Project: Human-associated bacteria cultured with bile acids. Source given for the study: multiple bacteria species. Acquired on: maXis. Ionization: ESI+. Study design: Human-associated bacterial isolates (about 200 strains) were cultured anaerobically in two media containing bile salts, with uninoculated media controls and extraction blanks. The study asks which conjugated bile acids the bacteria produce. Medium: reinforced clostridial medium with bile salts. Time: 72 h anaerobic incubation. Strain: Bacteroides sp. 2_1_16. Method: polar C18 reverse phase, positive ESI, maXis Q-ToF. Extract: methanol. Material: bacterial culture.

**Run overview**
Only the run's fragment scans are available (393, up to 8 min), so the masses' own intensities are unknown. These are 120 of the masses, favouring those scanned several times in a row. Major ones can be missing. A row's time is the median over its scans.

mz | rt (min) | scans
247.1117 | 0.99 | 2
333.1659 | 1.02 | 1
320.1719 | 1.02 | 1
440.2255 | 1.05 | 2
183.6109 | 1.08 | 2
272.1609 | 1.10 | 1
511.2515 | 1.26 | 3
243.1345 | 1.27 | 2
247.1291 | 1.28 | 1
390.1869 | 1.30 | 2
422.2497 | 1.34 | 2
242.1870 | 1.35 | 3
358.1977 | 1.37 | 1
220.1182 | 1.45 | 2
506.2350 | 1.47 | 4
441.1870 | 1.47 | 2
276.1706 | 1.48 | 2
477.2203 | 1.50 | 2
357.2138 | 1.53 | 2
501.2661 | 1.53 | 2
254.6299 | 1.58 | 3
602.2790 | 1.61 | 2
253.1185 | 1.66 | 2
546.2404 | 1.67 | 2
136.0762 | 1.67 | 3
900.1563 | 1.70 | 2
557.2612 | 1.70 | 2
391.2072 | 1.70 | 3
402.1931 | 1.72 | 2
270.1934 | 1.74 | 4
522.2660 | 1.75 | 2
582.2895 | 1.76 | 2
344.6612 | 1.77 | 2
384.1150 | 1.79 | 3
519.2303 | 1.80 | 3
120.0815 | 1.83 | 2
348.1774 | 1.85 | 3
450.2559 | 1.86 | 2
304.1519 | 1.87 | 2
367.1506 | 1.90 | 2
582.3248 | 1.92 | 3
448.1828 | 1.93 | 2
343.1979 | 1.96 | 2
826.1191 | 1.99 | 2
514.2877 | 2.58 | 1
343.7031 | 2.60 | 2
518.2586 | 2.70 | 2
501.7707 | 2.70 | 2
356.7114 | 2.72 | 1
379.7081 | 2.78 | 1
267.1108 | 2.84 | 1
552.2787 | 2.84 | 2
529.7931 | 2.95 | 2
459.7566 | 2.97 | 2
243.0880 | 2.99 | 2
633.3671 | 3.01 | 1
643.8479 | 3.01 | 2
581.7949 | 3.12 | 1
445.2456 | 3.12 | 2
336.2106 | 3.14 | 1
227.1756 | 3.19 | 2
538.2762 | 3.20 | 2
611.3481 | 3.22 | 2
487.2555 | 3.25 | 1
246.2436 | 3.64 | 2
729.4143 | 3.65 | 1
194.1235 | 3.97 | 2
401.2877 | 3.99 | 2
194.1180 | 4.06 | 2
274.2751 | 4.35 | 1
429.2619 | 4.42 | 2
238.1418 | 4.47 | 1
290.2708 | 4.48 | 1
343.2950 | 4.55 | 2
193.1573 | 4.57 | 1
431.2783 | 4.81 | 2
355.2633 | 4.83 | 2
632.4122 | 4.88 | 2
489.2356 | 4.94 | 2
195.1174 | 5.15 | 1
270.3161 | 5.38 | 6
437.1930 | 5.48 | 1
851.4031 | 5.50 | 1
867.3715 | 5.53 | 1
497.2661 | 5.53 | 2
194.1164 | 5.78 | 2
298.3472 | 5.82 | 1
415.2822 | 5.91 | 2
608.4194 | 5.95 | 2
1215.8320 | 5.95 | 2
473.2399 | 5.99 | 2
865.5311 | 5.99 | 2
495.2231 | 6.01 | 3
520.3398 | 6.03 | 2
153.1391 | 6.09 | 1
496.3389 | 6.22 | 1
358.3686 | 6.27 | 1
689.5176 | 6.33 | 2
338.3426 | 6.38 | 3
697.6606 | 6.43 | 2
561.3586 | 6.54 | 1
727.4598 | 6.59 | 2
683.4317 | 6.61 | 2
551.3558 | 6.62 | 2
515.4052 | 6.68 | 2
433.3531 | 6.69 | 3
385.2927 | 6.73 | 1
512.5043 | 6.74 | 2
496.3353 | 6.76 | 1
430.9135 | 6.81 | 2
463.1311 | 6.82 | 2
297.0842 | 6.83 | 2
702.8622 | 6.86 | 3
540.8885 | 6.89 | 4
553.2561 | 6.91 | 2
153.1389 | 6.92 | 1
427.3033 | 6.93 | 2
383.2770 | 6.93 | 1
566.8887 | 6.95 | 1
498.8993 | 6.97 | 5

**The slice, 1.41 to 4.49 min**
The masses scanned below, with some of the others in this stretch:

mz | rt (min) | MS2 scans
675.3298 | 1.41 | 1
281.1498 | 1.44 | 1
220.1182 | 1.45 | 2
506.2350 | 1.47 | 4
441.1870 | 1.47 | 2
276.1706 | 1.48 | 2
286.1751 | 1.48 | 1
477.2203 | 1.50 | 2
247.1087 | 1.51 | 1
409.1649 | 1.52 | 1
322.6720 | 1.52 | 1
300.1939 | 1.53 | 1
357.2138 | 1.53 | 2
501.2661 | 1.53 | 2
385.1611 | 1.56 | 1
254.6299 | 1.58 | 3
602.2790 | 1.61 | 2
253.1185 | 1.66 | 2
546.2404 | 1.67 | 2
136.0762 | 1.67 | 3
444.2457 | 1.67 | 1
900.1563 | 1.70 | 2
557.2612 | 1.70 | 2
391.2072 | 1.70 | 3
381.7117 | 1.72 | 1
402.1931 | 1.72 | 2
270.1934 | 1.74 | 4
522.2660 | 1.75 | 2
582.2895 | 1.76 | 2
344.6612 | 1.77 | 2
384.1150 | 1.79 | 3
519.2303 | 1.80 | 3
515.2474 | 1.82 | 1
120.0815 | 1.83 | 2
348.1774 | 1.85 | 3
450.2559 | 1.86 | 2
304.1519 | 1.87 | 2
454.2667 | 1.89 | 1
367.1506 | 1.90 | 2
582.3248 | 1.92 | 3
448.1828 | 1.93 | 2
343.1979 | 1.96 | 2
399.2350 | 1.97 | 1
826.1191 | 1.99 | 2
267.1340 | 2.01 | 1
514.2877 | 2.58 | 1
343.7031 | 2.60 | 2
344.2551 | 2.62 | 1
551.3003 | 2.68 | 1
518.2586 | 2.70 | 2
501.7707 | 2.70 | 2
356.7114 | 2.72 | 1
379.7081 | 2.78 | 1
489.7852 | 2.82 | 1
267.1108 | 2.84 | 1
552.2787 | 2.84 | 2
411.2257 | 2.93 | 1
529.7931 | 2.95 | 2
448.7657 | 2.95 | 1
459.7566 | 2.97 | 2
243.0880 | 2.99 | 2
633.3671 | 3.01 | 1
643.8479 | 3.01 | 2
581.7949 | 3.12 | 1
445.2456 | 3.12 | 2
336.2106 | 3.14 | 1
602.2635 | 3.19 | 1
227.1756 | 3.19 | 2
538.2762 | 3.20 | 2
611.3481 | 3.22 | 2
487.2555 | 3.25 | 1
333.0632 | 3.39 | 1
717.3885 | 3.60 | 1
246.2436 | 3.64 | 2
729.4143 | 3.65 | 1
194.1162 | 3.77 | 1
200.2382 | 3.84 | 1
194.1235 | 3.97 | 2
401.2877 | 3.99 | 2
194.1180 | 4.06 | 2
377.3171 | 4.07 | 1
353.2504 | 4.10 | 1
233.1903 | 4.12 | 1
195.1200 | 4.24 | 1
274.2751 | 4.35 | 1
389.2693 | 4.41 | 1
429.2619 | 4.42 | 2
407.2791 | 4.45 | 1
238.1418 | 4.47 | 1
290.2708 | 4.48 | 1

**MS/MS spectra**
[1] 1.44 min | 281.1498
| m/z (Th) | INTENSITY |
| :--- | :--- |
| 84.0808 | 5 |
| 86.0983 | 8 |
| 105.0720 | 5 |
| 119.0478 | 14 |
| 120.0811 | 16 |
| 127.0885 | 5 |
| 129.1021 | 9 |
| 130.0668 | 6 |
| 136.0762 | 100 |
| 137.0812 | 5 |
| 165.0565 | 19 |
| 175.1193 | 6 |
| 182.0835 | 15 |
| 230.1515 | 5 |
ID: C14H21N2O4+; most likely C14H20N2O4 as [M+H]+. No structure assigned. A better scan would help confirm this. (p = 0.84).
Annotated peaks:
- m/z 182.0835 C12H10N2+•
- m/z 136.0762 C8H10NO+
- m/z 129.1021 C6H13N2O+
- m/z 120.0811 C8H10N+
- m/z 84.0808 C5H10N+

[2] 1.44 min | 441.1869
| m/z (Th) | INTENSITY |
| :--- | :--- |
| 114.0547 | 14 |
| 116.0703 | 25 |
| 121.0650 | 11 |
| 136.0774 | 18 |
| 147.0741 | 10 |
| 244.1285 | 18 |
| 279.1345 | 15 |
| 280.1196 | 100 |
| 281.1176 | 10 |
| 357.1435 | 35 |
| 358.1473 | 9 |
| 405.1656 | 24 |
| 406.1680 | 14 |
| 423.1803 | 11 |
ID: Tentative composition C20H29N2O9+. (p = 0.52).
Annotated peaks:
- m/z 405.1656 C20H25N2O7+ (2 H2O lost)
- m/z 357.1435 C19H21N2O5+
- m/z 281.1176 C18H17O3+
- m/z 280.1196 C14H18NO5+
- m/z 279.1345 C14H19N2O4+
- m/z 121.0650 C8H9O+
- m/z 116.0703 C5H10NO2+
- m/z 114.0547 C5H8NO2+
Structure candidates for C20H28N2O9 [M+H]+, most likely first:
- O=C(CNC(Cc1ccc(O)cc1)C(=O)N1CCCC1C(=O)O)C(O)C(O)C(O)CO (in silico) (0.08)
- O=C(O)C1CCCN1C(=O)C(Cc1ccc(O)cc1)NCC1(O)OC(CO)C(O)C1O (in silico) (0.04)
- something else (0.88)

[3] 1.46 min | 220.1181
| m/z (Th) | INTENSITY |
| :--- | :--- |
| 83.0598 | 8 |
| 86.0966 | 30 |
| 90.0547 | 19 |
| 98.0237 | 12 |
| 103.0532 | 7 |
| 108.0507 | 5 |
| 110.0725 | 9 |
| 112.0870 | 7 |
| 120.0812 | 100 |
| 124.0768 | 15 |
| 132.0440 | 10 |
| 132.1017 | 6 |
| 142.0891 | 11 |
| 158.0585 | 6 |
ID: Likely pantothenic acid, CC(C)(CO)C(O)C(=O)NCCC(=O)O (C9H17NO5, [M+H]+). (p = 0.83).
Annotated peaks:
- m/z 132.1017 C6H14NO2+ (C3H4O3 lost)
- m/z 132.0440 C8H6NO+
- m/z 124.0768 C7H10NO+
- m/z 120.0812 C8H10N+
- m/z 98.0237 C4H4NO2+
- m/z 90.0547 C3H8NO2+
- m/z 86.0966 C5H12N+
Structure candidates for C9H17NO5 [M+H]+, most likely first:
- pantothenic acid, CC(C)(CO)C(O)C(=O)NCCC(=O)O (0.83)
- something else (0.17)

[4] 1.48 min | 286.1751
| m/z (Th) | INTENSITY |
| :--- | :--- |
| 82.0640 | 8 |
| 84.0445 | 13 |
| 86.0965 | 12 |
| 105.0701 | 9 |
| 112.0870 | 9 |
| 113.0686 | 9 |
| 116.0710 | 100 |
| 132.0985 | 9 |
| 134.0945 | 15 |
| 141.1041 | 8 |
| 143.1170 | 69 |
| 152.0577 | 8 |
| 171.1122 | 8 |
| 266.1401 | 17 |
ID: C13H24N3O4+; most likely C13H23N3O4 as [M+H]+. No structure assigned. (p = 0.78).
Annotated peaks:
- m/z 171.1122 C8H15N2O2+
- m/z 116.0710 C5H10NO2+
- m/z 112.0870 C5H10N3+
- m/z 105.0701 C8H9+
- m/z 86.0965 C5H12N+
- m/z 84.0445 C4H6NO+
Structure candidates for C13H23N3O4 [M+H]+, most likely first:
- CC(C)CC(N)C(=O)NCC(=O)N1CCCC1C(=O)O (0.14)
- Gly-Leu-Pro, CC(C)CC(NC(=O)CN)C(=O)N1CCCC1C(=O)O (0.13)
- Ile-Gly-Pro, CCC(C)C(N)C(=O)NCC(=O)N1CCCC1C(=O)O (0.12)
- Gly-Ile-Pro, CCC(C)C(NC(=O)CN)C(=O)N1CCCC1C(=O)O (0.11)
- Ala-Val-Pro, CC(N)C(=O)NC(C(=O)N1CCCC1C(=O)O)C(C)C (0.10)
- something else (0.40)

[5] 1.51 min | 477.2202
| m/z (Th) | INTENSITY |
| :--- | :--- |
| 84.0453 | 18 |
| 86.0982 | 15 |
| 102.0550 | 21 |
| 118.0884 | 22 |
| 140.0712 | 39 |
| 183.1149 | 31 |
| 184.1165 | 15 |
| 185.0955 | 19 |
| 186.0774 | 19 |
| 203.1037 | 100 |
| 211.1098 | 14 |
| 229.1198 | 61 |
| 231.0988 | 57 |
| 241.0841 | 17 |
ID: Likely magnesium adduct ion: MgC15H39N3O10S+. (p = 0.54)

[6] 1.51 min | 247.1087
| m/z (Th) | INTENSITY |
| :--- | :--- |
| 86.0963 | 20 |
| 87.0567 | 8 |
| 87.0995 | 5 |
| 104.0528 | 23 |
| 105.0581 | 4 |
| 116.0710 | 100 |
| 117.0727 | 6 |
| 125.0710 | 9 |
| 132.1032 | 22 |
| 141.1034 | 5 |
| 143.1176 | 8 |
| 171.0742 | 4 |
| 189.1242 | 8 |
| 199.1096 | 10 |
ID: Tentative composition C13H15N2O3+. A better scan would help confirm this. (p = 0.82).
Annotated peaks:
- m/z 125.0710 C6H9N2O+
- m/z 116.0710 C5H10NO2+

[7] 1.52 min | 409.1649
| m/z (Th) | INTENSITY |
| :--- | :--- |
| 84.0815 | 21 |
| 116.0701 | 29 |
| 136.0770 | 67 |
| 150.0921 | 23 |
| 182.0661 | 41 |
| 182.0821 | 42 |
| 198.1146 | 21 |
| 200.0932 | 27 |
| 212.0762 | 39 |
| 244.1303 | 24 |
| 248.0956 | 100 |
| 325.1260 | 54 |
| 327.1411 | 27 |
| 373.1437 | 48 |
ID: Neutral losses: 2 H2O to 373.1437. Low-mass fragments fit 150.0921 C9H12NO+, 116.0701 C5H10NO2+, 84.0815 C5H10N+. Possible markers: 84.0815 (lysine or pipecolate immonium). No formula scored well. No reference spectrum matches.

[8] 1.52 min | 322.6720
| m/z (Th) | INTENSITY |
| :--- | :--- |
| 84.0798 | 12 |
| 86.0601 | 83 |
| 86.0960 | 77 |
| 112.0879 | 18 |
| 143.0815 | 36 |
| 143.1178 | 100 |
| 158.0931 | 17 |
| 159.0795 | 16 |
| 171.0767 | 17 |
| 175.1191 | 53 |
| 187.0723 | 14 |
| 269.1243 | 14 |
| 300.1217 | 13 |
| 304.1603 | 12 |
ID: Low-mass fragments fit 86.0960 C5H12N+, 86.0601 C4H8NO+. Possible markers: 86.0960 (leucine or isoleucine immonium). No formula scored well. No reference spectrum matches.

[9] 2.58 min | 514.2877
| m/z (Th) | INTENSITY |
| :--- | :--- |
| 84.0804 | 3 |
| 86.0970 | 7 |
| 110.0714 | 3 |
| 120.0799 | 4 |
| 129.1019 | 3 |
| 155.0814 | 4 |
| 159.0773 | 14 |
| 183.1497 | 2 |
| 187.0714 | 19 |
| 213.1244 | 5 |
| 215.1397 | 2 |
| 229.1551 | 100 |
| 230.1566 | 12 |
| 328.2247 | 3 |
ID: Tentative composition C23H40N5O8+. (p = 0.67).
Annotated peaks:
- m/z 229.1551 C11H21N2O3+
- m/z 213.1244 C10H17N2O3+
- m/z 187.0714 C7H11N2O4+
- m/z 159.0773 C6H11N2O3+
- m/z 155.0814 C7H11N2O2+
- m/z 86.0970 C5H12N+

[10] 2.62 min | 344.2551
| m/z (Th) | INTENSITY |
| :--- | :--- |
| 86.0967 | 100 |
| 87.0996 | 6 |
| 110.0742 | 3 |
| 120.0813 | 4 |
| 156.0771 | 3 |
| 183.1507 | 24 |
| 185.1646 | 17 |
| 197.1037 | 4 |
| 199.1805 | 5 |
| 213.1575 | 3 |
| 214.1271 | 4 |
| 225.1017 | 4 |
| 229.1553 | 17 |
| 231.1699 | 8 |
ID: [M+H]+ of C17H33N3O4; a weak lead is Leu-Val-Ile, CCC(C)C(NC(=O)C(NC(=O)C(N)CC(C)C)C(C)C)C(=O)O or something close to it. (p = 0.51).
Annotated peaks:
- m/z 231.1699 C11H23N2O3+
- m/z 229.1553 C11H21N2O3+
- m/z 199.1805 C11H23N2O+
- m/z 185.1646 C10H21N2O+
- m/z 183.1507 C10H19N2O+
- m/z 120.0813 C8H10N+
- m/z 86.0967 C5H12N+

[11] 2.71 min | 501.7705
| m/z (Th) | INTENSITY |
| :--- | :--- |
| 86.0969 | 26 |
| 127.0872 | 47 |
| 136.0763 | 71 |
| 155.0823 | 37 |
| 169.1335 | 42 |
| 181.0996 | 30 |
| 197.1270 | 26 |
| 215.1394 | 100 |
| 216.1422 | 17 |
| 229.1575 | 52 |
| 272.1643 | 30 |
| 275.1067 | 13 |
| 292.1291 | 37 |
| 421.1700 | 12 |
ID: Low-mass fragments fit 136.0763 C8H10NO+, 127.0872 C6H11N2O+, 86.0969 C5H12N+. Possible markers: 136.0763 (tyrosine immonium), 86.0969 (leucine or isoleucine immonium). No formula scored well. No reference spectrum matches.

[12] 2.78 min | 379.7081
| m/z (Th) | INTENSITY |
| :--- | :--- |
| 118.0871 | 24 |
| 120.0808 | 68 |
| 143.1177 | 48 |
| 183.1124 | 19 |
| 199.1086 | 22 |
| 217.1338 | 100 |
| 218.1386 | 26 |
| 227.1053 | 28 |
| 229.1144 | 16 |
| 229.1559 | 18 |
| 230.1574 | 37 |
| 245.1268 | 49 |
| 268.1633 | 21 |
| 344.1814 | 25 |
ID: Low-mass fragments fit 120.0808 C8H10N+, 118.0871 C5H12NO2+. Possible markers: 120.0808 (phenylalanine immonium). No formula scored well. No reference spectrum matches.

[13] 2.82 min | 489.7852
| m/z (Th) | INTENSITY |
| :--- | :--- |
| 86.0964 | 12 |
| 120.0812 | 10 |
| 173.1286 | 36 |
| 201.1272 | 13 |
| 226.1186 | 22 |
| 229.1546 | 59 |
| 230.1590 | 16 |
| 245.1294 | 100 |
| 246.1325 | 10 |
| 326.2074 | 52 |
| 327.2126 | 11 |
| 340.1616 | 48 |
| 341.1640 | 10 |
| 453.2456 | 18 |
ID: Low-mass fragments fit 120.0812 C8H10N+, 86.0964 C5H12N+. No formula scored well. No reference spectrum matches.

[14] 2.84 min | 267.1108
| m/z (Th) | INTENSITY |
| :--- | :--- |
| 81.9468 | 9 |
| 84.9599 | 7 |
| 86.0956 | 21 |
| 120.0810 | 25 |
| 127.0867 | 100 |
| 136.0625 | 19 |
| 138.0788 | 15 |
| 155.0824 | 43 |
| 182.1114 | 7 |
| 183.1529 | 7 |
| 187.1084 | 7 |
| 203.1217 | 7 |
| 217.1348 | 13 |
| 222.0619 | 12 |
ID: Tentative composition C14H16N2NaO2+. This ion alone may not settle the call. (p = 0.59).
Annotated peaks:
- m/z 155.0824 C7H11N2O2+
- m/z 138.0788 C7H10N2O+•
- m/z 136.0625 C7H8N2O+•
- m/z 127.0867 C6H11N2O+
- m/z 120.0810 C8H10N+

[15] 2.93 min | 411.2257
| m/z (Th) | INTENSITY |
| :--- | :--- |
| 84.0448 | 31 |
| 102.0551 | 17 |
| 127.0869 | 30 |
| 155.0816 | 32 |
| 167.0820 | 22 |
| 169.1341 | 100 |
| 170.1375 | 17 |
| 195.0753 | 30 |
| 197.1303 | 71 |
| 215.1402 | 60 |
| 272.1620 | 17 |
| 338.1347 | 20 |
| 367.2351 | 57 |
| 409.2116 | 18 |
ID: Tentative composition C19H31N4O6+. A better scan would help confirm this. (p = 0.76).
Annotated peaks:
- m/z 367.2351 C18H31N4O4+ (CO2 lost)
- m/z 338.1347 C15H20N3O6+ (C4H11N lost)
- m/z 272.1620 C12H22N3O4+
- m/z 215.1402 C10H19N2O3+
- m/z 169.1341 C9H17N2O+
- m/z 167.0820 C8H11N2O2+
- m/z 155.0816 C7H11N2O2+
- m/z 127.0869 C6H11N2O+
- m/z 102.0551 C4H8NO2+
- m/z 84.0448 C4H6NO+

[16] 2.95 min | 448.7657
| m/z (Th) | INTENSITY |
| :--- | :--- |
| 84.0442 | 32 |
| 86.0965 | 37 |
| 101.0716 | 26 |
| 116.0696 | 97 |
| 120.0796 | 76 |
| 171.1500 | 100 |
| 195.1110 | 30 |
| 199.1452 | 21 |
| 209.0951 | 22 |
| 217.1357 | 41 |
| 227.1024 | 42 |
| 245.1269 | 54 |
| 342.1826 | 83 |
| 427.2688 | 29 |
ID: Low-mass fragments fit 171.1500 C9H19N2O+, 101.0716 C4H9N2O+, 86.0965 C5H12N+, 84.0442 C4H6NO+. Possible markers: 86.0965 (leucine or isoleucine immonium), 84.0442 (glutamate or glutamine fragment). No formula scored well. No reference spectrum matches.

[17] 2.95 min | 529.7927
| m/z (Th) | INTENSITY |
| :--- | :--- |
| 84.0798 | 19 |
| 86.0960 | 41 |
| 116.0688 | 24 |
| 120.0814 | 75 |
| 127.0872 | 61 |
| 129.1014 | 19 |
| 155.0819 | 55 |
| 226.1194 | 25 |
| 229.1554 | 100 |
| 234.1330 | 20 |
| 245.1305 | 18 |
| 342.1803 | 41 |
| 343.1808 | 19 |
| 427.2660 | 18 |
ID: Low-mass fragments fit 127.0872 C6H11N2O+, 120.0814 C8H10N+, 86.0960 C5H12N+. Possible markers: 120.0814 (phenylalanine immonium), 86.0960 (leucine or isoleucine immonium). No formula scored well. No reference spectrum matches.

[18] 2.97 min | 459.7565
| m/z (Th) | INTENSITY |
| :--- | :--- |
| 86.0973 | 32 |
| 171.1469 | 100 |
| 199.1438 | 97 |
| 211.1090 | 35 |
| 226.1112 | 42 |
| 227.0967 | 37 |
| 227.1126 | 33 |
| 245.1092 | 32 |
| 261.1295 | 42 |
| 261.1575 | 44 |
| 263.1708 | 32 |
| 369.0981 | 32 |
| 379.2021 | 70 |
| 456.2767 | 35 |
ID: Low-mass fragments fit 86.0973 C5H12N+. Possible markers: 86.0973 (leucine or isoleucine immonium). No formula scored well. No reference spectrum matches.

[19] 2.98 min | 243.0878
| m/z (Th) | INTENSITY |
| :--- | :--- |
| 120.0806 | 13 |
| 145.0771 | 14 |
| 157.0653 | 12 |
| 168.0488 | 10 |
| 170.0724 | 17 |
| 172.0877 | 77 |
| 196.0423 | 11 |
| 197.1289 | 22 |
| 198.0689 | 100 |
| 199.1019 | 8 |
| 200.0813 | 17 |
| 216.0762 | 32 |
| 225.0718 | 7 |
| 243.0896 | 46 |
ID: Likely lumichrome, Cc1cc2nc3[nH]c(=O)[nH]c(=O)c3nc2cc1C (C12H10N4O2, [M+H]+). (p = 0.88).
Annotated peaks:
- m/z 243.0896 precursor
- m/z 216.0762 C11H10N3O2+ (HCN lost)
- m/z 200.0813 C11H10N3O+ (HNCO lost)
- m/z 172.0877 C10H10N3+ (C2HNO2 lost)
- m/z 170.0724 C10H8N3+ (C2H3NO2 lost)
- m/z 145.0771 C9H9N2+ (C3H2N2O2 lost)
Structure candidates for C12H10N4O2 [M+H]+, most likely first:
- lumichrome, Cc1cc2nc3[nH]c(=O)[nH]c(=O)c3nc2cc1C (0.88)
- something else (0.12)

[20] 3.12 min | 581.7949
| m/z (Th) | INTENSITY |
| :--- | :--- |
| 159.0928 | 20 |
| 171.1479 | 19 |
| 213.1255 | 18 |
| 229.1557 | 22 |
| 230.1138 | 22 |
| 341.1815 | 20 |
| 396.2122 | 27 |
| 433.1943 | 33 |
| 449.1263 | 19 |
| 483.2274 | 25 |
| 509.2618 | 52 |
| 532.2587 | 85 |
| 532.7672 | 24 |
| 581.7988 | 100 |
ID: No formula scored well. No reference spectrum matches.

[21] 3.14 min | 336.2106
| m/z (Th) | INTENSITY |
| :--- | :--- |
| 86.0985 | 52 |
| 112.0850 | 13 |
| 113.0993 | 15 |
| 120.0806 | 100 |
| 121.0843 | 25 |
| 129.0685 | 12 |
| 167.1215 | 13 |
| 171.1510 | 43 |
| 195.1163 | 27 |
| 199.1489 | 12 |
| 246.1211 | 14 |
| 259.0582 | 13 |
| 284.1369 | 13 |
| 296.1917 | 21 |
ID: Tentative composition C18H30N3OS+. Some main peaks are unassigned, so the spectrum may be mixed.

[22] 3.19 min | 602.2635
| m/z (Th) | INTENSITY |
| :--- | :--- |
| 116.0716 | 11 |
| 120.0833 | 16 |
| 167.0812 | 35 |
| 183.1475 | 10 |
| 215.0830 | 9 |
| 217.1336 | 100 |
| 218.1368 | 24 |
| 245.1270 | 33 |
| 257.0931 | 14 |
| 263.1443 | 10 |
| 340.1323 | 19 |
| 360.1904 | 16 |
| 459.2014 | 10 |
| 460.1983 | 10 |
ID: C29H40N5O7S+; most likely C29H39N5O7S as [M+H]+. No structure assigned. A better scan would help confirm this. (p = 0.90).
Annotated peaks:
- m/z 340.1323 C15H22N3O4S+
- m/z 217.1336 C13H17N2O+
- m/z 215.0830 C12H11N2O2+
- m/z 167.0812 C8H11N2O2+
- m/z 116.0716 C5H10NO2+
Structure candidates for C29H39N5O7S [M+H]+, most likely first:
- CSCCC(NC(=O)C1CCC(=O)N1)C(=O)N1CCCC1C(=O)NC(Cc1ccccc1)C(=O)N1CCCC1C(=O)O (in silico) (0.20)
- something else (0.80)

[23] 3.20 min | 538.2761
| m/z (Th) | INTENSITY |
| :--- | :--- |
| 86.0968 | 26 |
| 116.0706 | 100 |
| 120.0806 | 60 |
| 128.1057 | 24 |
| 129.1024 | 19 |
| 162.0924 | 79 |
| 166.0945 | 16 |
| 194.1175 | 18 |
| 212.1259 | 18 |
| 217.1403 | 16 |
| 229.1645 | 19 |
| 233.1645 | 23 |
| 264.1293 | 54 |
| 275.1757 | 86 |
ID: C26H40N3O9+; most likely C26H39N3O9 as [M+H]+. No structure assigned. A better scan would help confirm this. (p = 0.79).
Annotated peaks:
- m/z 275.1757 C16H23N2O2+
- m/z 233.1645 C14H21N2O+
- m/z 194.1175 C11H16NO2+
- m/z 162.0924 C10H12NO+
- m/z 129.1024 C6H13N2O+
- m/z 120.0806 C8H10N+
- m/z 116.0706 C5H10NO2+
- m/z 86.0968 C5H12N+

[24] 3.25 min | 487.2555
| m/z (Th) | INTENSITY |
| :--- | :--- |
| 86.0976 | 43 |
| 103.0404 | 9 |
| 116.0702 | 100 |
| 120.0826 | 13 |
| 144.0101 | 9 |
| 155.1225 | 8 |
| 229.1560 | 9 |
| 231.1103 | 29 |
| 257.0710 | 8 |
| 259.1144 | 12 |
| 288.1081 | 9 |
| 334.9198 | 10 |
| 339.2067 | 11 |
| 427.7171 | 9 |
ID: C25H35N4O6+; most likely C25H34N4O6 as [M+H]+. No structure assigned. (p = 0.75).
Annotated peaks:
- m/z 339.2067 C21H27N2O2+
- m/z 257.0710 C17H9N2O+
- m/z 229.1560 C11H21N2O3+
- m/z 116.0702 C5H10NO2+
- m/z 86.0976 C5H12N+
Structure candidates for C25H34N4O6 [M+H]+, most likely first:
- CCC(C)C(NC(=O)C(Cc1ccccc1)NC(=O)C1CCC(=O)N1)C(=O)N1CCCC1C(=O)O (in silico) (0.11)
- CCC(C)C(NC(=O)C(Cc1c[nH]c2ccccc12)NC(=O)C(C)O)C(=O)N1CCCC1C(=O)O (in silico) (0.04)
- something else (0.85)

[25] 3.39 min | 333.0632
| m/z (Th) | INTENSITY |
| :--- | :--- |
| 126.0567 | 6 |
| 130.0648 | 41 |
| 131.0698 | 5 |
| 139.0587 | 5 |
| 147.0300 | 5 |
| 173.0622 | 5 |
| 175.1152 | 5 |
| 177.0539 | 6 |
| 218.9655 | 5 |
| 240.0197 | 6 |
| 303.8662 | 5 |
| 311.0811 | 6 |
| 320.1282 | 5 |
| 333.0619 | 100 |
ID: Likely Sulfadimethoxine, COc1cc(NS(=O)(=O)c2ccc(N)cc2)nc(OC)n1 or a close isomer (C12H14N4O4S, [M+Na]+). This ion alone may not settle the call. (p = 0.87).
Annotated peaks:
- m/z 333.0619 precursor
- m/z 240.0197 C10H7N3NaOS+ (C2H7NO3 lost)
- m/z 130.0648 C9H8N+

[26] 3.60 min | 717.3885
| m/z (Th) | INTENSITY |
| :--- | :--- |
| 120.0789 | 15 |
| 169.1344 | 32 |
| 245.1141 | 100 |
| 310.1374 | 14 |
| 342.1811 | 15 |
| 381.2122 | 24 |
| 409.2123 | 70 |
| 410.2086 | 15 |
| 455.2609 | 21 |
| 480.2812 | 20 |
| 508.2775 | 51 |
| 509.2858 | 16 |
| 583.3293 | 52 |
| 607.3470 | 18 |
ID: Low-mass fragments fit 169.1344 C9H17N2O+. No formula scored well. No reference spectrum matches.

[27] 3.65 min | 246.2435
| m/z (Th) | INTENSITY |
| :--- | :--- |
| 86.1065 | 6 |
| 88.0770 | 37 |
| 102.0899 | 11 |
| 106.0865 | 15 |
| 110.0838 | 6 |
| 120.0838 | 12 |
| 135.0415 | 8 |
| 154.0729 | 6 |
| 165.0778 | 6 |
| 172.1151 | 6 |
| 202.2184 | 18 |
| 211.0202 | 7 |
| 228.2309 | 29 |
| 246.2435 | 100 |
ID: Ion formula C14H32NO2+; adduct and structure open.

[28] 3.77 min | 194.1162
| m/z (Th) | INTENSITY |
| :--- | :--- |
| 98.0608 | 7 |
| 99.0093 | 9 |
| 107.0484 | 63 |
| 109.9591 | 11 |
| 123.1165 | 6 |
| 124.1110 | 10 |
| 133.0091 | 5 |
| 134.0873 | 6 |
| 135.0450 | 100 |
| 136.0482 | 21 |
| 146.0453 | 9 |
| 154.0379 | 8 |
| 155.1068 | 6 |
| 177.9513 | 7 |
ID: Tentative composition C11H16NO2+. A better scan would help confirm this. (p = 0.86).
Annotated peaks:
- m/z 155.1068 C9H15O2+ (C2HN lost)
- m/z 135.0450 C8H7O2+ (C3H9N lost)
- m/z 123.1165 C9H15+ (C2HNO2 lost)
- m/z 107.0484 C7H7O+ (C4H9NO lost)
- m/z 98.0608 C5H8NO+ (C6H8O lost)
Structure candidates, most likely first:
- (4-carboxyphenyl)methyl-trimethylazanium, C[N+](C)(C)Cc1ccc(C(=O)O)cc1 as [M]+ (0.11)
- 2-phenyl-2-(trimethylazaniumyl)acetate, C[N+](C)(C)C(C(=O)[O-])c1ccccc1 as [M+H]+ (0.03)
- C[N+](C)(C)CC(=O)c1ccc(O)cc1 as [M]+ (in silico) (0.03)
- something else (0.83)

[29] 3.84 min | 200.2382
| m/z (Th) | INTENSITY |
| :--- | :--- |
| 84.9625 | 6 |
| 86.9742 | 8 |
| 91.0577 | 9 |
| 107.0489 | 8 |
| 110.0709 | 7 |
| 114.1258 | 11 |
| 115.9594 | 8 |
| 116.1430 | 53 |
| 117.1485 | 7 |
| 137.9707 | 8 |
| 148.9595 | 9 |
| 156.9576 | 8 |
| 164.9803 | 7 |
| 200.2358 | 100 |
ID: Low-mass fragments fit 116.1430 C7H18N+. No formula scored well. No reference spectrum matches.

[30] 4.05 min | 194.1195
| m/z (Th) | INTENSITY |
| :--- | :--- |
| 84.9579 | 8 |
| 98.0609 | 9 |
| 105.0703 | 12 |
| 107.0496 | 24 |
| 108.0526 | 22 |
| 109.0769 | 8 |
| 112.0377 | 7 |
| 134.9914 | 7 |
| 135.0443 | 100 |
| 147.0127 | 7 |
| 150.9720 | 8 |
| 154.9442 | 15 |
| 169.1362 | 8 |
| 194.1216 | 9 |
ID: Low-mass fragments fit 107.0496 C7H7O+, 105.0703 C8H9+, 98.0609 C5H8NO+. No formula scored well. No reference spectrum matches.

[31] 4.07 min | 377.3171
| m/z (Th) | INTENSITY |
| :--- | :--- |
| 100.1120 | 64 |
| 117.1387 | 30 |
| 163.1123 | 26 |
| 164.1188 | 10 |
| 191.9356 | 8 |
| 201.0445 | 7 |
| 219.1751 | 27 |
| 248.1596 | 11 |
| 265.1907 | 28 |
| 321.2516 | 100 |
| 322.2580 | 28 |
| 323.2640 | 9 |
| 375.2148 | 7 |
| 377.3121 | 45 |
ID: Ion formula C23H41N2O2+; adduct and structure open. A better scan would help confirm this. (p = 0.94).
Annotated peaks:
- m/z 265.1907 C15H25N2O2+
- m/z 219.1751 C15H23O+
- m/z 163.1123 C11H15O+
- m/z 117.1387 C6H17N2+
- m/z 100.1120 C6H14N+
Structure candidates for C23H40N2O2 [M+H]+, most likely first:
- CC(C)(C)c1cc(CCC(=O)NCCCCCCN)cc(C(C)(C)C)c1O (0.17)
- CCCCCC(N)NC(=O)CCc1cc(C(C)(C)C)c(O)c(C(C)(C)C)c1 (0.03)
- something else (0.80)

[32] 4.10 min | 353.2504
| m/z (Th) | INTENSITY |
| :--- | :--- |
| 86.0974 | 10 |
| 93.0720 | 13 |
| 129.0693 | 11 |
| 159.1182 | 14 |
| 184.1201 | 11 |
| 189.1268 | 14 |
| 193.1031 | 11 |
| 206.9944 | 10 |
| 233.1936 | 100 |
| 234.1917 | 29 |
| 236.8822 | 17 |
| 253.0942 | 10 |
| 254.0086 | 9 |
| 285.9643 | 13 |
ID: Low-mass fragments fit 129.0693 C10H9+, 86.0974 C5H12N+. No formula scored well. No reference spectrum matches.

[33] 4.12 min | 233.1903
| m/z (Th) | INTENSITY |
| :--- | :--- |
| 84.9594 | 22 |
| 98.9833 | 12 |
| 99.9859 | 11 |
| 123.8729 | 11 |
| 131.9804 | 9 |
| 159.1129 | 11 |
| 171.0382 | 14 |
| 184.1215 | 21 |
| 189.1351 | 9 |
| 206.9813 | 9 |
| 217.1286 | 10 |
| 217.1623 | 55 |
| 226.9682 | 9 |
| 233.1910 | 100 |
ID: Ion formula C16H25O+; adduct and structure open. A better scan would help confirm this. Some main peaks are unassigned, so the spectrum may be mixed.

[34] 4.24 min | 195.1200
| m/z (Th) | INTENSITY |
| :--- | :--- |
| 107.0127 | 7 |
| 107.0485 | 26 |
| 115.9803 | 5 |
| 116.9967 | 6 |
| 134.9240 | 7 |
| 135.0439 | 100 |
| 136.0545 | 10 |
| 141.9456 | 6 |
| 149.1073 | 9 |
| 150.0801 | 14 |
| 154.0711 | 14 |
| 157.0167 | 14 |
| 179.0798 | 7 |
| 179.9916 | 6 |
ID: Tentative composition C11H16NO2+. What was isolated is the M+1 isotope of that ion. (p = 0.54)

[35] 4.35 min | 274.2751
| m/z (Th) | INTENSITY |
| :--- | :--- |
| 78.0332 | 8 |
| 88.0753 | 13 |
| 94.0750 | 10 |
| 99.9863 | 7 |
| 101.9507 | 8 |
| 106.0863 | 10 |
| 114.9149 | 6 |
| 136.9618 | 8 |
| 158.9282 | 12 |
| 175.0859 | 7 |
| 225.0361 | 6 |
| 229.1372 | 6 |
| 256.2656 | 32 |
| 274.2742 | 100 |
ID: Tentative composition C16H36NO2+.

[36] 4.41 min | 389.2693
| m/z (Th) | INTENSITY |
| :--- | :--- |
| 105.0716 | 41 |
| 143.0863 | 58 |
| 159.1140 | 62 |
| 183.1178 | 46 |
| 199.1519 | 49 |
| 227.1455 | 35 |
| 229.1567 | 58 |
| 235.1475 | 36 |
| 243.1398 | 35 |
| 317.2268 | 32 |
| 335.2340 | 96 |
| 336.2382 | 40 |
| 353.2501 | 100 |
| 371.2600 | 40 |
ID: Ion formula C24H37O4+; adduct and structure open.

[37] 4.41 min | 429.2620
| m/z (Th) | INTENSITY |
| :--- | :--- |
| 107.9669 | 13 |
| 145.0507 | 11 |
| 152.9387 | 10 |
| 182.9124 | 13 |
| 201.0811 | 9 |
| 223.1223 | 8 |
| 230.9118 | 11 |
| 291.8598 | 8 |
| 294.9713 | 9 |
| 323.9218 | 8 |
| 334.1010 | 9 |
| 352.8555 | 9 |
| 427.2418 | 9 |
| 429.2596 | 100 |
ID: Ion formula C24H38NaO5+; adduct and structure open. A better scan would help confirm this.

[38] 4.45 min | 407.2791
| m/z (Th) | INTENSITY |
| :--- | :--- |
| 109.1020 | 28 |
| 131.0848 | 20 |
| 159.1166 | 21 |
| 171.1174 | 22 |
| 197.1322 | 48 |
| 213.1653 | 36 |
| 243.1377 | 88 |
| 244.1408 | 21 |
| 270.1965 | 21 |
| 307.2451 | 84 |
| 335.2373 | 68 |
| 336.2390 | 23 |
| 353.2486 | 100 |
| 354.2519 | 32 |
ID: Likely 3-alpha-7-beta-12-keto, CC(CCC(=O)O)C1CCC2C3C(O)CC4CC(O)CCC4(C)C3CC(=O)C12C (C24H38O5, [M+H]+).

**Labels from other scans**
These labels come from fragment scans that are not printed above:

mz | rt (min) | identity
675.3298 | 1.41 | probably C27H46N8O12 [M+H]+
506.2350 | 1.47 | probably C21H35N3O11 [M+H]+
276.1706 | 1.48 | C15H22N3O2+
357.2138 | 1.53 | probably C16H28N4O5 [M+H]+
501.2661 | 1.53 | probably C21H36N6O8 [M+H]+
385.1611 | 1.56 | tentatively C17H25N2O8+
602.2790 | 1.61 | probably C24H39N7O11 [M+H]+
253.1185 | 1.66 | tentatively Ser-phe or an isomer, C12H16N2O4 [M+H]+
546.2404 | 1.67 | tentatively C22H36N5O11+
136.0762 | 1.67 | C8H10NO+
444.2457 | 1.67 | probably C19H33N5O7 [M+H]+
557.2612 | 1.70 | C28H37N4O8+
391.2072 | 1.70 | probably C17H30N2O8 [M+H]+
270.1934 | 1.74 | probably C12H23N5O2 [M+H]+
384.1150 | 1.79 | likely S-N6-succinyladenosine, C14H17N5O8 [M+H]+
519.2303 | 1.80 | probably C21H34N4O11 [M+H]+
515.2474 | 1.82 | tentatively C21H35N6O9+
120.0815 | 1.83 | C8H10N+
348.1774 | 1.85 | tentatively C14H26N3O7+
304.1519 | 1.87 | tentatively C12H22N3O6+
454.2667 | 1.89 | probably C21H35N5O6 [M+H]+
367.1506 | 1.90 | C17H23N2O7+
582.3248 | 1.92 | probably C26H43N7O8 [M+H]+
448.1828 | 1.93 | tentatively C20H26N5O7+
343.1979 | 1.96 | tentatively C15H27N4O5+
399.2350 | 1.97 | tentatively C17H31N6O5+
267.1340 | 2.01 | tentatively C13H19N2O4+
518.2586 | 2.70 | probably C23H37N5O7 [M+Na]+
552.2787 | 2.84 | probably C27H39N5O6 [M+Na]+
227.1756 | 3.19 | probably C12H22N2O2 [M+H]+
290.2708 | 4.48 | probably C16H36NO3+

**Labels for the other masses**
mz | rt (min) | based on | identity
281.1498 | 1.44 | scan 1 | probably C14H20N2O4 [M+H]+
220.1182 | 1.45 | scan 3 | likely pantothenic acid, C9H17NO5 [M+H]+
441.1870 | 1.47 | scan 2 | tentatively C20H29N2O9+
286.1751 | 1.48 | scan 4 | probably C13H23N3O4 [M+H]+
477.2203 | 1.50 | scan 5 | probably a magnesium adduct ion
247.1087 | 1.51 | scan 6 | tentatively C13H15N2O3+
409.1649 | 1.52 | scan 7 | unassigned
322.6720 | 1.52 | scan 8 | unassigned
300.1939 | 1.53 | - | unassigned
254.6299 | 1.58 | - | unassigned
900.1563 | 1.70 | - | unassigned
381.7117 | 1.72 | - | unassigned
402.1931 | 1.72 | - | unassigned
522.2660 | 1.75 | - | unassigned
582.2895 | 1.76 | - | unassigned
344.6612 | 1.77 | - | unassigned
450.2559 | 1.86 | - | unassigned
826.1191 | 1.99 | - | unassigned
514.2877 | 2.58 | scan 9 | tentatively C23H40N5O8+
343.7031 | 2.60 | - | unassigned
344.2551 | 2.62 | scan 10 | tentatively Leu-Val-Ile or an isomer, C17H33N3O4 [M+H]+
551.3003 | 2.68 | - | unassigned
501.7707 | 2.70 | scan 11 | unassigned
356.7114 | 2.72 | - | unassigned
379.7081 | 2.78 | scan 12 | unassigned
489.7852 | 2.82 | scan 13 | unassigned
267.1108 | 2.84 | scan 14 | tentatively C14H16N2NaO2+
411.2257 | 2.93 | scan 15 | tentatively C19H31N4O6+
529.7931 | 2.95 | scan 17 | unassigned
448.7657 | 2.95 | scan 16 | unassigned
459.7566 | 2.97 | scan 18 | unassigned
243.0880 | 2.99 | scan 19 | likely lumichrome, C12H10N4O2 [M+H]+
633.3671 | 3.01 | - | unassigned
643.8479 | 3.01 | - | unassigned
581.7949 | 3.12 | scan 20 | unassigned
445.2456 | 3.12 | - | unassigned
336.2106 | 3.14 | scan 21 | tentatively C18H30N3OS+ (the spectrum may be mixed)
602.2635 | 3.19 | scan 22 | probably C29H39N5O7S [M+H]+
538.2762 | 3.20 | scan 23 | probably C26H39N3O9 [M+H]+
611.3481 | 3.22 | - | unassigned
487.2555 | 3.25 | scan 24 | probably C25H34N4O6 [M+H]+
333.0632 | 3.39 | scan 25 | likely Sulfadimethoxine or an isomer, C12H14N4O4S [M+Na]+, often an added standard
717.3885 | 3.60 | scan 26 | unassigned
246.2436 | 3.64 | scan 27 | probably C14H32NO2+
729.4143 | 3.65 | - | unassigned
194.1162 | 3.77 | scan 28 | tentatively C11H16NO2+
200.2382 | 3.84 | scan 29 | unassigned
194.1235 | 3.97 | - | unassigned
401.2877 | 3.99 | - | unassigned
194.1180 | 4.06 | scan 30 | unassigned
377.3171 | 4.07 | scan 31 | probably C23H41N2O2+
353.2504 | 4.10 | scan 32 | unassigned
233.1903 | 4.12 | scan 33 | probably C16H25O+ (the spectrum may be mixed)
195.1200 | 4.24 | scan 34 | perhaps an isotope peak of C11H16NO2+
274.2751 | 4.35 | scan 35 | tentatively C16H36NO2+
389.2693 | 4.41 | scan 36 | probably C24H37O4+
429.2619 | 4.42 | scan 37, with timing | probably [M+Na]+ of the molecule that gives 407.2791 (likely 3-alpha-7-beta-12-keto)
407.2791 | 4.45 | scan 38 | likely 3-alpha-7-beta-12-keto, C24H38O5 [M+H]+
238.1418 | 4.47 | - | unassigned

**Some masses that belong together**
- At 4.45 min, 2 masses probably come from one molecule, likely 3-alpha-7-beta-12-keto (C24H38O5): 407.2791 [M+H]+ and 429.2619 [M+Na]+.